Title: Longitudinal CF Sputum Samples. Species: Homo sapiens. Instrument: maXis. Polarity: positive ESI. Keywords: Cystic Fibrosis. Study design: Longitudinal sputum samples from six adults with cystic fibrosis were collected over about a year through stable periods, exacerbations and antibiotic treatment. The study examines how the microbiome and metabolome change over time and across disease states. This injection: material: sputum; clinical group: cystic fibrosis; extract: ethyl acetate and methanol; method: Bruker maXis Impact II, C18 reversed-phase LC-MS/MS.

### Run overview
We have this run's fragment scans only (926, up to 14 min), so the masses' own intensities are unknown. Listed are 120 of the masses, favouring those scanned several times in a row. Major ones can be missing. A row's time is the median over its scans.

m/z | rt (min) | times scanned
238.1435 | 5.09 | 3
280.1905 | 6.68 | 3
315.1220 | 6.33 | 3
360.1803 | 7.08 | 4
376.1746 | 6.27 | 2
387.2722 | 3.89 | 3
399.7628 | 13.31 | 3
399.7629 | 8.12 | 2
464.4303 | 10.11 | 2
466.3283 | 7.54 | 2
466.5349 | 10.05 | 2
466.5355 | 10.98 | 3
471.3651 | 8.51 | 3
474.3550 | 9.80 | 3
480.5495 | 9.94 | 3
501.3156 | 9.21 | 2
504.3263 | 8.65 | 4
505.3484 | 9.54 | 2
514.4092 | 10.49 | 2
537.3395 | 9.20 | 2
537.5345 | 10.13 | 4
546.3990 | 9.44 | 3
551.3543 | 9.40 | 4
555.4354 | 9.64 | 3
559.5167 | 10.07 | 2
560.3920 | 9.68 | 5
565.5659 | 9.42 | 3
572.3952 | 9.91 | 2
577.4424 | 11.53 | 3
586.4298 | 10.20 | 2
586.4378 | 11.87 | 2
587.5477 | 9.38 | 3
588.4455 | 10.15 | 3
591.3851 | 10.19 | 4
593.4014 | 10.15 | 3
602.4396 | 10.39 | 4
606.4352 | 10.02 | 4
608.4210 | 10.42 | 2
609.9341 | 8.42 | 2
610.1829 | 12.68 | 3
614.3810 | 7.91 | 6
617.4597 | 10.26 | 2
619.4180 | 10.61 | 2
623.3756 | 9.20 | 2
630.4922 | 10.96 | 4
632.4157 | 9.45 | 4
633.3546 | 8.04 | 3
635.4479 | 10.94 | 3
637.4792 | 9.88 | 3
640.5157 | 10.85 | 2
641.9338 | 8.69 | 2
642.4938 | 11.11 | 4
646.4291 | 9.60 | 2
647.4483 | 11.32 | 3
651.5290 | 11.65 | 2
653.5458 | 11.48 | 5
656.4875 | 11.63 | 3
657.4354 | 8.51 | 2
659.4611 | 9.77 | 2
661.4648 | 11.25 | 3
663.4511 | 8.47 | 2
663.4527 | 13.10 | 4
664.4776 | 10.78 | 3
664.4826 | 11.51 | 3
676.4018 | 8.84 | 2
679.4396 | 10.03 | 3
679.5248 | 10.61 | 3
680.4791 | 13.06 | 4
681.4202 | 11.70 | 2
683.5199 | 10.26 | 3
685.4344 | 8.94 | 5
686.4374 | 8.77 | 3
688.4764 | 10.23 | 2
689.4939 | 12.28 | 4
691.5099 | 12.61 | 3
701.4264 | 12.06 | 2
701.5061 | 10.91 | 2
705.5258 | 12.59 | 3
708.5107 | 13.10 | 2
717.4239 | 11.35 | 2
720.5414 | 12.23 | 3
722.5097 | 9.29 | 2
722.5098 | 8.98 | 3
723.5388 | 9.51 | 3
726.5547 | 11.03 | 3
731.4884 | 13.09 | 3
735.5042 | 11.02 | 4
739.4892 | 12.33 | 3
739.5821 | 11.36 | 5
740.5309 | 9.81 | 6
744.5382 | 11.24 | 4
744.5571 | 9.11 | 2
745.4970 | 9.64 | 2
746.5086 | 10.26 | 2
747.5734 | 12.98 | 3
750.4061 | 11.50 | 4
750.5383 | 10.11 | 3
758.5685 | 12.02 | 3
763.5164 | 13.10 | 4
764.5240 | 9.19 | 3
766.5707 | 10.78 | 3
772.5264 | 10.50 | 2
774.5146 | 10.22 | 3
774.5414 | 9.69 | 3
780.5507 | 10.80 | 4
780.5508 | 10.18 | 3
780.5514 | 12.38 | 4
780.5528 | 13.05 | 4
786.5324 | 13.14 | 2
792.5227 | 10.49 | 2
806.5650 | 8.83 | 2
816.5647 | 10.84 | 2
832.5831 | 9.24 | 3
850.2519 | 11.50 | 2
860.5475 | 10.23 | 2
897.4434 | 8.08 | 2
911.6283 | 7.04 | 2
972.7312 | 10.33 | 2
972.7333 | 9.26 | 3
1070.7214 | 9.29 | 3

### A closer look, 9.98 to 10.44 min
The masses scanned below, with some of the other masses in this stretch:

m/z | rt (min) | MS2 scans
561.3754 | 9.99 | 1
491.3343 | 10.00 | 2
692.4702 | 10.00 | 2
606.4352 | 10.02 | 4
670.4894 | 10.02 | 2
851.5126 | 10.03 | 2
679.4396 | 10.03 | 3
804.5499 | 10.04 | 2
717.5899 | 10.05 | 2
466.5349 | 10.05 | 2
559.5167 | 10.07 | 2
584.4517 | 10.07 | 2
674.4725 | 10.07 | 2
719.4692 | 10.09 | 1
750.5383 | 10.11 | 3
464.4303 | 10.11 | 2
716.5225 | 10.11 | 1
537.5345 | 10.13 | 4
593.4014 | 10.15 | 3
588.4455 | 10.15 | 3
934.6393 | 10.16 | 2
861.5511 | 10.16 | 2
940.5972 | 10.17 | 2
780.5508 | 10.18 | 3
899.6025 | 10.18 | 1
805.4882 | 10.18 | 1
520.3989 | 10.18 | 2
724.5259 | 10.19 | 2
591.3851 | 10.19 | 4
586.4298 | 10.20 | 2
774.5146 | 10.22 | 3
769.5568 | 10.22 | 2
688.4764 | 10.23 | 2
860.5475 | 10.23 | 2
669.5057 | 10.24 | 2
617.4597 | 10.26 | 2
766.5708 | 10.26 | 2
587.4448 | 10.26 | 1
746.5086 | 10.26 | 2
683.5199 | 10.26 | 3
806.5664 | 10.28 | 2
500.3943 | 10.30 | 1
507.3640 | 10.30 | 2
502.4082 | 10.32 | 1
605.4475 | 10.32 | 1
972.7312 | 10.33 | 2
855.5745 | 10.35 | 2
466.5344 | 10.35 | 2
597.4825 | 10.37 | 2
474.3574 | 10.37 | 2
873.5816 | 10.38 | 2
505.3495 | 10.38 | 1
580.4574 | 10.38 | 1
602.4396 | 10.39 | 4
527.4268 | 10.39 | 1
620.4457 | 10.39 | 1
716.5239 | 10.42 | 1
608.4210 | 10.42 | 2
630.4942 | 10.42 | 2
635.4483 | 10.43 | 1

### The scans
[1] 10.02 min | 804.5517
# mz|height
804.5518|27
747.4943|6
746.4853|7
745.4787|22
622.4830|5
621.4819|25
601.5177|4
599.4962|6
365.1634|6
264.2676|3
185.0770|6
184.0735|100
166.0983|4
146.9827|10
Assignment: Likely the lipid PC 38:7 (C46H78NO8P, [M+H]+). (p = 0.90).
Assigned peaks: 804.5518 = C46H79NO8P+ (precursor); 747.4943 = C43H72O8P+ (C3H7N lost); 745.4787 = C43H70O8P+ (C3H9N lost); 601.5177 = C39H69O4+; 146.9827 = C4H4O4P+

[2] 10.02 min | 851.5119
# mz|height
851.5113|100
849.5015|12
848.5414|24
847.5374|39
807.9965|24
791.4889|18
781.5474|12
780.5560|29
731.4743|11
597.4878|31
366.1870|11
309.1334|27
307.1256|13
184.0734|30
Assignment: Losses from the precursor: C2H4O2 to 791.4889.

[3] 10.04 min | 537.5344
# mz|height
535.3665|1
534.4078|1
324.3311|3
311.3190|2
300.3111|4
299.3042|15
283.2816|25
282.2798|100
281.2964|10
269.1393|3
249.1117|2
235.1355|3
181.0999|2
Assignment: [M+H]+ of C34H68N2O2; a weak lead is N-[2-(hexadecanoylamino)ethyl]hexadecanamide, CCCCCCCCCCCCCCCC(=O)NCCNC(=O)CCCCCCCCCCCCCCC or something close to it. (p = 0.68). Class: Fatty Acyls.
Assigned peaks: 299.3042 = C18H39N2O+; 282.2798 = C18H36NO+; 281.2964 = C18H37N2+

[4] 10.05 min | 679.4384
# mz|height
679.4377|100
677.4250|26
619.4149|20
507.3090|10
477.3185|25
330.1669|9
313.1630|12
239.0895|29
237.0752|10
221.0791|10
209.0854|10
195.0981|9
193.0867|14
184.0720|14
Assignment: Losses from the precursor: C2H4O2 to 619.4149.

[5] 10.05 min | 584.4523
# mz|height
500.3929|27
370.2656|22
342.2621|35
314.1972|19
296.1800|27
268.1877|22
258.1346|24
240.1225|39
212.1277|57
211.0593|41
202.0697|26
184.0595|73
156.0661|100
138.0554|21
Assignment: C33H62NO7+; most likely C33H61NO7 as [M+H]+. No structure assigned. (p = 0.89).
Assigned peaks: 500.3929 = C28H54NO6+ (C5H8O lost); 342.2621 = C19H36NO4+; 314.1972 = C16H28NO5+; 268.1877 = C15H26NO3+; 258.1346 = C12H20NO5+; 240.1225 = C12H18NO4+; 212.1277 = C11H18NO3+; 211.0593 = C10H11O5+; 202.0697 = C8H12NO5+; 184.0595 = C8H10NO4+; 156.0661 = C7H10NO3+; 138.0554 = C7H8NO2+

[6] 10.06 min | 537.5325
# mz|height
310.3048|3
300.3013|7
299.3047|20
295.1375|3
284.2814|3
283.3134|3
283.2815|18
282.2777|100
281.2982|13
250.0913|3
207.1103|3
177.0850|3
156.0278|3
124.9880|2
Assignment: [M+H]+ of C34H68N2O2; a weak lead is N-[2-(hexadecanoylamino)ethyl]hexadecanamide, CCCCCCCCCCCCCCCC(=O)NCCNC(=O)CCCCCCCCCCCCCCC or something close to it. A better scan would help confirm this. (p = 0.70).
Assigned peaks: 299.3047 = C18H39N2O+; 282.2777 = C18H36NO+

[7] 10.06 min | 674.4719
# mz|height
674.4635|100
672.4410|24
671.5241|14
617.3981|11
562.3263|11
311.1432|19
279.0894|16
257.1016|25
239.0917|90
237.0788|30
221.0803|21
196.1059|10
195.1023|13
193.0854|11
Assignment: Candidate ion formulas, none certain: C36H69NO8P+ 0.22.

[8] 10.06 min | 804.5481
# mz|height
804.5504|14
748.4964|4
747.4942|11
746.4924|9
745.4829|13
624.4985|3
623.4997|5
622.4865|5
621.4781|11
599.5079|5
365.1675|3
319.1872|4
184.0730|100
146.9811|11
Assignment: [M+H]+ of PC 38:7, C46H78NO8P. (p = 0.90).
Assigned peaks: 804.5504 = C46H79NO8P+ (precursor); 747.4942 = C43H72O8P+ (C3H7N lost); 745.4829 = C43H70O8P+ (C3H9N lost); 319.1872 = C19H27O4+; 184.0730 = C5H15NO4P+

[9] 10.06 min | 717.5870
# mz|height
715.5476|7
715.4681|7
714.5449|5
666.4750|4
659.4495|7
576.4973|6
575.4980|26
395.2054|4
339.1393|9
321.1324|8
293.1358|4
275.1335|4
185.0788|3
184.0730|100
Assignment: SM 35:1;O2, C40H81N2O6P, [M+H]+; sphingomyelin by its class-specific fragments.
Assigned peaks: 184.0730 = C5H15NO4P+

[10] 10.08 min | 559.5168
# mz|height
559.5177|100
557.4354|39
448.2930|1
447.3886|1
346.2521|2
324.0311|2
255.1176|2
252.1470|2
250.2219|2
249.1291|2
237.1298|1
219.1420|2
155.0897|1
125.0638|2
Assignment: Elutes with scan 3, and the two masses fit one molecule, C34H68N2O2, as [M+H]+ there and [M+Na]+ here. So this ion is probably C34H68N2NaO2+.

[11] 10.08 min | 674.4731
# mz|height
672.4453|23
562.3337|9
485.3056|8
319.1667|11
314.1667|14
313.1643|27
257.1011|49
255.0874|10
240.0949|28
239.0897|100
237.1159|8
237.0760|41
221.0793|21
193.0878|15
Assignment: Candidate ion formulas, none certain: C36H69NO8P+ 0.40.

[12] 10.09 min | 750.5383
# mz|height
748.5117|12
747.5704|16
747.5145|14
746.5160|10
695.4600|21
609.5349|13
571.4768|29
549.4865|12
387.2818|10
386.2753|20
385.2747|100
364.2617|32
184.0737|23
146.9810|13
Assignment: The ion is C43H77NO7P+. (p = 0.92). Class: Glycerophospholipids. A better scan would help confirm this.
Assigned peaks: 609.5349 = C38H74O3P+; 549.4865 = C35H65O4+; 385.2747 = C25H37O3+

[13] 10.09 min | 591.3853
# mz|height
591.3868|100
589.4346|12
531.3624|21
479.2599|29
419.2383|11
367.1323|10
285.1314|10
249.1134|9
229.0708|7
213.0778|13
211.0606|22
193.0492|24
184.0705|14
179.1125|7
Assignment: Losses from the precursor: C2H4O2 to 531.3624.

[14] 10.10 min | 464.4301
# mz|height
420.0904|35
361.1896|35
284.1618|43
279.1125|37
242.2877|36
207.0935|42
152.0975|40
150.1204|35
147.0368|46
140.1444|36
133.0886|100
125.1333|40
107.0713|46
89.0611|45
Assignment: Best ion formula, uncertain: C26H58NO5+. A better scan would help confirm this. Some main peaks are unassigned, so the spectrum may be mixed.

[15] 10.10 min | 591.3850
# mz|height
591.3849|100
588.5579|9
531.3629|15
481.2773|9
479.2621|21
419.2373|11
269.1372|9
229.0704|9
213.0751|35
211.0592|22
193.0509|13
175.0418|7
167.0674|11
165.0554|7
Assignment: Best ion formula, uncertain: C32H56NaO8+. This ion alone may not settle the call. (p = 0.60).
Assigned peaks: 591.3849 = C32H56NaO8+ (precursor); 531.3629 = C30H52NaO6+ (C2H4O2 lost); 479.2621 = C24H40NaO8+; 419.2373 = C22H36NaO6+; 229.0704 = C10H13O6+; 213.0751 = C10H13O5+; 211.0592 = C10H11O5+; 167.0674 = C7H12NaO3+; 165.0554 = C9H9O3+

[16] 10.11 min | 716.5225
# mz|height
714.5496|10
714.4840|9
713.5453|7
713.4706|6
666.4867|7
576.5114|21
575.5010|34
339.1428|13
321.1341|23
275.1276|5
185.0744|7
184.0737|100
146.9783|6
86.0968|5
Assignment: The ion is C39H75NO8P+. (p = 0.99). Class: Glycerophospholipids.
Assigned peaks: 576.5114 = C33H71NO4P+; 575.5010 = C37H67O4+; 275.1276 = C16H19O4+; 86.0968 = C5H12N+

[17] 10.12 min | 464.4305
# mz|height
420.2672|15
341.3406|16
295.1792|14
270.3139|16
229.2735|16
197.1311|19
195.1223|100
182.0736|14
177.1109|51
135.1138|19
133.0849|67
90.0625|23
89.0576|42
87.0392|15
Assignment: C26H58NO5+; most likely C26H54O5 as [M+NH4]+. No structure assigned. (p = 0.78).
Assigned peaks: 270.3139 = C18H40N+; 195.1223 = C8H19O5+
Ranked candidates for C26H54O5 [M+NH4]+: 2-[2-[2-(2-octadecoxyethoxy)ethoxy]ethoxy]ethanol, CCCCCCCCCCCCCCCCCCOCCOCCOCCOCCO (0.46); 1-[2-[2-[2-(2-hexoxyethoxy)ethoxy]ethoxy]ethoxy]dodecane, CCCCCCCCCCCCOCCOCCOCCOCCOCCCCCC (0.06); other (0.48)

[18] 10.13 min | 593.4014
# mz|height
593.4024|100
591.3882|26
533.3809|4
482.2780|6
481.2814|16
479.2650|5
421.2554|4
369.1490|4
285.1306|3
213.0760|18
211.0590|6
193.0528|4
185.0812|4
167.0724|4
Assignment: The ion is C32H58NaO8+.

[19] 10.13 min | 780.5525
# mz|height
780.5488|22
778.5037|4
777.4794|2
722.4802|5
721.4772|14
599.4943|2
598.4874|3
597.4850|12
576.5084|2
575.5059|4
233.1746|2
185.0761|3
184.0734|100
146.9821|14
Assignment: Best ion formula, uncertain: C42H80NNaO8P+. (p = 0.62). Class: Glycerophospholipids.
Assigned peaks: 780.5488 = C42H80NNaO8P+ (precursor); 721.4772 = C39H71NaO8P+ (C3H9N lost); 575.5059 = C37H67O4+; 146.9821 = C2H5NaO4P+

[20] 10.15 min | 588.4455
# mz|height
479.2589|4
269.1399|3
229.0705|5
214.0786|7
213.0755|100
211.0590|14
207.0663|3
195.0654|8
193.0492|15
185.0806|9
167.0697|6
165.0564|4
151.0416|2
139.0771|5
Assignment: C32H62NO8+; most likely C32H58O8 as [M+NH4]+. No structure assigned. A better scan would help confirm this. (p = 0.82).
Assigned peaks: 229.0705 = C10H13O6+; 213.0755 = C10H13O5+; 211.0590 = C10H11O5+; 195.0654 = C10H11O4+; 193.0492 = C10H9O4+; 185.0806 = C9H13O4+; 167.0697 = C9H11O3+
Ranked candidates for C32H58O8 [M+NH4]+: tris(2-ethylhexyl) 2-acetyloxypropane-1,2,3-tricarboxylate, CCCCC(CC)COC(=O)CC(CC(=O)OCC(CC)CCCC)(OC(C)=O)C(=O)OCC(CC)CCCC (0.22); other (0.78)

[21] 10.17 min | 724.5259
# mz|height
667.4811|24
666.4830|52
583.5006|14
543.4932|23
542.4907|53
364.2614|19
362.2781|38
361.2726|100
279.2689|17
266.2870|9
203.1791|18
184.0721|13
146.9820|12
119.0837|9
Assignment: The ion is C41H75NO7P+. (p = 0.99). Class: Glycerophospholipids.
Assigned peaks: 666.4830 = C38H69NO6P+ (C3H6O lost); 542.4907 = C36H64NO2+; 361.2726 = C23H37O3+; 279.2689 = C19H35O+; 203.1791 = C15H23+; 184.0721 = C5H15NO4P+

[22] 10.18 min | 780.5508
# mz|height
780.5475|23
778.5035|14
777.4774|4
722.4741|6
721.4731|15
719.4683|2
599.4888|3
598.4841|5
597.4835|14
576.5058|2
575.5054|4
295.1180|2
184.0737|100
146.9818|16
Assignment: Best ion formula, uncertain: C42H80NNaO8P+. (p = 0.62).
Assigned peaks: 780.5475 = C42H80NNaO8P+ (precursor); 721.4731 = C39H71NaO8P+ (C3H9N lost); 575.5054 = C37H67O4+; 146.9818 = C2H5NaO4P+

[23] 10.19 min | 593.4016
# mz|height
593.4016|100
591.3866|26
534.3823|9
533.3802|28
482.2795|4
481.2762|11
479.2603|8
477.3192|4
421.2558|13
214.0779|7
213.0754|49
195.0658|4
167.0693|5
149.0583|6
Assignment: Elutes with scan 20, and the two masses fit one molecule, C32H58O8, as [M+NH4]+ there and [M+Na]+ here. [M+Na]+ of C32H58O8; best candidate, uncertain: tris(2-ethylhexyl) 2-acetyloxypropane-1,2,3-tricarboxylate, CCCCC(CC)COC(=O)CC(CC(=O)OCC(CC)CCCC)(OC(C)=O)C(=O)OCC(CC)CCCC. (p = 0.57). Class: Carboxylic acids and derivatives.
Assigned peaks: 593.4016 = C32H58NaO8+ (precursor); 533.3802 = C30H54NaO6+ (C2H4O2 lost); 481.2762 = C24H42NaO8+; 479.2603 = C24H40NaO8+; 477.3192 = C26H46NaO6+; 421.2558 = C22H38NaO6+; 213.0754 = C10H13O5+; 195.0658 = C10H11O4+; 167.0693 = C9H11O3+
Ranked candidates for C32H58O8 [M+Na]+: tris(2-ethylhexyl) 2-acetyloxypropane-1,2,3-tricarboxylate, CCCCC(CC)COC(=O)CC(CC(=O)OCC(CC)CCCC)(OC(C)=O)C(=O)OCC(CC)CCCC (0.57); CC(=O)OC(CC(=O)OCCCCCC(C)C)(CC(=O)OCCCCCC(C)C)C(=O)OCCCCCC(C)C (0.06); other (0.37)

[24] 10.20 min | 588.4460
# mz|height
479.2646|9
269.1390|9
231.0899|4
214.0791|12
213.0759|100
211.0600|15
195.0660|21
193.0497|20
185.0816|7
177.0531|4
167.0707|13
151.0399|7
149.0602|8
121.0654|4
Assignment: Comes out with scan 23, and together they fit one molecule, C32H58O8, as [M+Na]+ there and [M+NH4]+ here. That would make the ion C32H62NO8+.
Assigned peaks: 269.1390 = C14H21O5+; 213.0759 = C10H13O5+; 211.0600 = C10H11O5+; 195.0660 = C10H11O4+; 193.0497 = C10H9O4+; 185.0816 = C9H13O4+; 177.0531 = C10H9O3+; 167.0707 = C9H11O3+; 151.0399 = C8H7O3+; 149.0602 = C9H9O2+
Ranked candidates for C32H58O8 [M+NH4]+: tris(2-ethylhexyl) 2-acetyloxypropane-1,2,3-tricarboxylate, CCCCC(CC)COC(=O)CC(CC(=O)OCC(CC)CCCC)(OC(C)=O)C(=O)OCC(CC)CCCC (0.22); other (0.78)

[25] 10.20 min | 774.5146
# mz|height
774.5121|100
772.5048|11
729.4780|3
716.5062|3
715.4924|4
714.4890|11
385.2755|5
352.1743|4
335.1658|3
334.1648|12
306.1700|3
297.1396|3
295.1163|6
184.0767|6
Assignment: Losses from the precursor: C2H4O2 to 714.4890.

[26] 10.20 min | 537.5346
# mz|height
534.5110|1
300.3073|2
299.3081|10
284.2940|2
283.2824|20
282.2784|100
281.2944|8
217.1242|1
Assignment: [M+H]+ of C34H68N2O2; a weak lead is N-[2-(hexadecanoylamino)ethyl]hexadecanamide, CCCCCCCCCCCCCCCC(=O)NCCNC(=O)CCCCCCCCCCCCCCC or something close to it. (p = 0.68). Class: Fatty Acyls.
Assigned peaks: 282.2784 = C18H36NO+; 281.2944 = C18H37N2+

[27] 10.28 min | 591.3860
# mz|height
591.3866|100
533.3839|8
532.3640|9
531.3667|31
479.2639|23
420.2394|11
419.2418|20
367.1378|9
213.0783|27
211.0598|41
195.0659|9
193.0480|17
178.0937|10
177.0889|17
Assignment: Losses from the precursor: C2H4O2 to 531.3667.

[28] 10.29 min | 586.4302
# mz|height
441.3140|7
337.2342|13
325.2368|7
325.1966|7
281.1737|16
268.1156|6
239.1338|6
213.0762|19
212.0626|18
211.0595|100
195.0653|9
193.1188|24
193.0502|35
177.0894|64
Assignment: Best ion formula, uncertain: C32H60NO8+. A better scan would help confirm this. (p = 0.69).
Assigned peaks: 337.2342 = C20H33O4+; 325.2368 = C19H33O4+; 281.1737 = C16H25O4+; 268.1156 = C13H18NO5+; 213.0762 = C10H13O5+; 211.0595 = C10H11O5+; 195.0653 = C10H11O4+; 193.0502 = C10H9O4+; 177.0894 = C11H13O2+

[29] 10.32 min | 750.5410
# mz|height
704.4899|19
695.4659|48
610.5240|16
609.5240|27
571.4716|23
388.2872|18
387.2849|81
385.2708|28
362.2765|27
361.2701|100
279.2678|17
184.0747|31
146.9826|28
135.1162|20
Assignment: Best ion formula, uncertain: C43H77NO7P+. (p = 0.89). Class: Glycerophospholipids.
Assigned peaks: 609.5240 = C41H69O3+; 571.4716 = C37H63O4+; 387.2849 = C25H39O3+; 361.2701 = C23H37O3+; 279.2678 = C19H35O+; 184.0747 = C12H10NO+; 146.9826 = C4H4O4P+; 135.1162 = C10H15+

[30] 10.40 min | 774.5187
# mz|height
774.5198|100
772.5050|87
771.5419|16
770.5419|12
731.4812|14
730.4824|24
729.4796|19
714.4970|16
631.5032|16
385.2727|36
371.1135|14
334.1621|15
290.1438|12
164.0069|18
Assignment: Losses from the precursor: C2H4O2 to 714.4970.

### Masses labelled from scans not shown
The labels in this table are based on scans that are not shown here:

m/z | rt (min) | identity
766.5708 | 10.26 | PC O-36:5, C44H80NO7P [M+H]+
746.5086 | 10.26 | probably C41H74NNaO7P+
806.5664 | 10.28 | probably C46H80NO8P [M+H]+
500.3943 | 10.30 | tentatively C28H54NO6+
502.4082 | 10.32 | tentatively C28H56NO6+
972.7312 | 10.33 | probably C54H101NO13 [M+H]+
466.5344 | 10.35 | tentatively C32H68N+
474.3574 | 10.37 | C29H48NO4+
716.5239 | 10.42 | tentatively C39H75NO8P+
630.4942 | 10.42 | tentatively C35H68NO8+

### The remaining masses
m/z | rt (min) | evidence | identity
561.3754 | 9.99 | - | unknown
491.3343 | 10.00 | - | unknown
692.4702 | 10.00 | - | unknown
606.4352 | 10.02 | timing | probably [M+Na]+ of the molecule that gives 584.4517 (C33H61NO7)
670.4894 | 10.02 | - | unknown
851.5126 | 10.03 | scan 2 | unknown
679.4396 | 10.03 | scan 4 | unknown
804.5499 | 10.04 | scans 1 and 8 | likely PC 38:7, C46H78NO8P [M+H]+
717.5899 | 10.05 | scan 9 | SM 35:1;O2, C40H81N2O6P [M+H]+
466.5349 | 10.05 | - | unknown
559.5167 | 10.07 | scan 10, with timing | probably [M+Na]+ of the molecule that gives 537.5345 (tentatively N-[2-(hexadecanoylamino)ethyl]hexadecanamide or an isomer), usually a lab contaminant
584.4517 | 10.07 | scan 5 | probably C33H61NO7 [M+H]+
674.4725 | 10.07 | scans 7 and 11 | unknown
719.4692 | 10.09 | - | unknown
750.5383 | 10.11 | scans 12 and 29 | probably C43H77NO7P+
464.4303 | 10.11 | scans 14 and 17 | probably C26H54O5 [M+NH4]+
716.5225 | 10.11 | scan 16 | C39H75NO8P+
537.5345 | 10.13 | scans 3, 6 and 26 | tentatively N-[2-(hexadecanoylamino)ethyl]hexadecanamide or an isomer, C34H68N2O2 [M+H]+, usually a lab contaminant
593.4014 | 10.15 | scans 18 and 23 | tentatively tris(2-ethylhexyl) 2-acetyloxypropane-1,2,3-tricarboxylate, C32H58O8 [M+Na]+, usually a lab contaminant
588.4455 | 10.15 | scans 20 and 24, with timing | probably [M+NH4]+ of the molecule that gives 593.4014 (C32H58O8), usually a lab contaminant
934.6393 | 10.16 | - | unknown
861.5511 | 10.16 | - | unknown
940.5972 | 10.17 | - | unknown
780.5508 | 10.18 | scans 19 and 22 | tentatively C42H80NNaO8P+
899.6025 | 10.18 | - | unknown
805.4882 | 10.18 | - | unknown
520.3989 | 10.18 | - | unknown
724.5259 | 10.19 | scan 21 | C41H75NO7P+
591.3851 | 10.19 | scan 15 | tentatively C32H56NaO8+
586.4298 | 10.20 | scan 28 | tentatively C32H60NO8+
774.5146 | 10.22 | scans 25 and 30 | unknown
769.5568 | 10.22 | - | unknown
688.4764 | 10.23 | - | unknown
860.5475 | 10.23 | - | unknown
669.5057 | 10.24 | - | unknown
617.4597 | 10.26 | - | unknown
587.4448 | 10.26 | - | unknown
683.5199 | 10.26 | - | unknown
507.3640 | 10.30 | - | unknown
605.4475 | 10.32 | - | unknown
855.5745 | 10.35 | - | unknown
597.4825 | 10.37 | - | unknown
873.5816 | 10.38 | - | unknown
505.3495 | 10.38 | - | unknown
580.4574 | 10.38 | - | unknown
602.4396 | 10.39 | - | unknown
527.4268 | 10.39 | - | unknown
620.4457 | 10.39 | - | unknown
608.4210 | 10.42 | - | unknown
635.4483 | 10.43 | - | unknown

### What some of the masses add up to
- At 10.07 min, 2 masses probably come from one molecule, C33H61NO7: 584.4517 [M+H]+ and 606.4352 [M+Na]+.
- At 10.13 min, 2 masses probably come from one molecule, tentatively N-[2-(hexadecanoylamino)ethyl]hexadecanamide or an isomer (C34H68N2O2), usually a lab contaminant: 537.5345 [M+H]+ and 559.5167 [M+Na]+.
- At 10.15 min, 2 masses probably come from one molecule, tentatively tris(2-ethylhexyl) 2-acetyloxypropane-1,2,3-tricarboxylate (C32H58O8), usually a lab contaminant: 593.4014 [M+Na]+ and 588.4455 [M+NH4]+.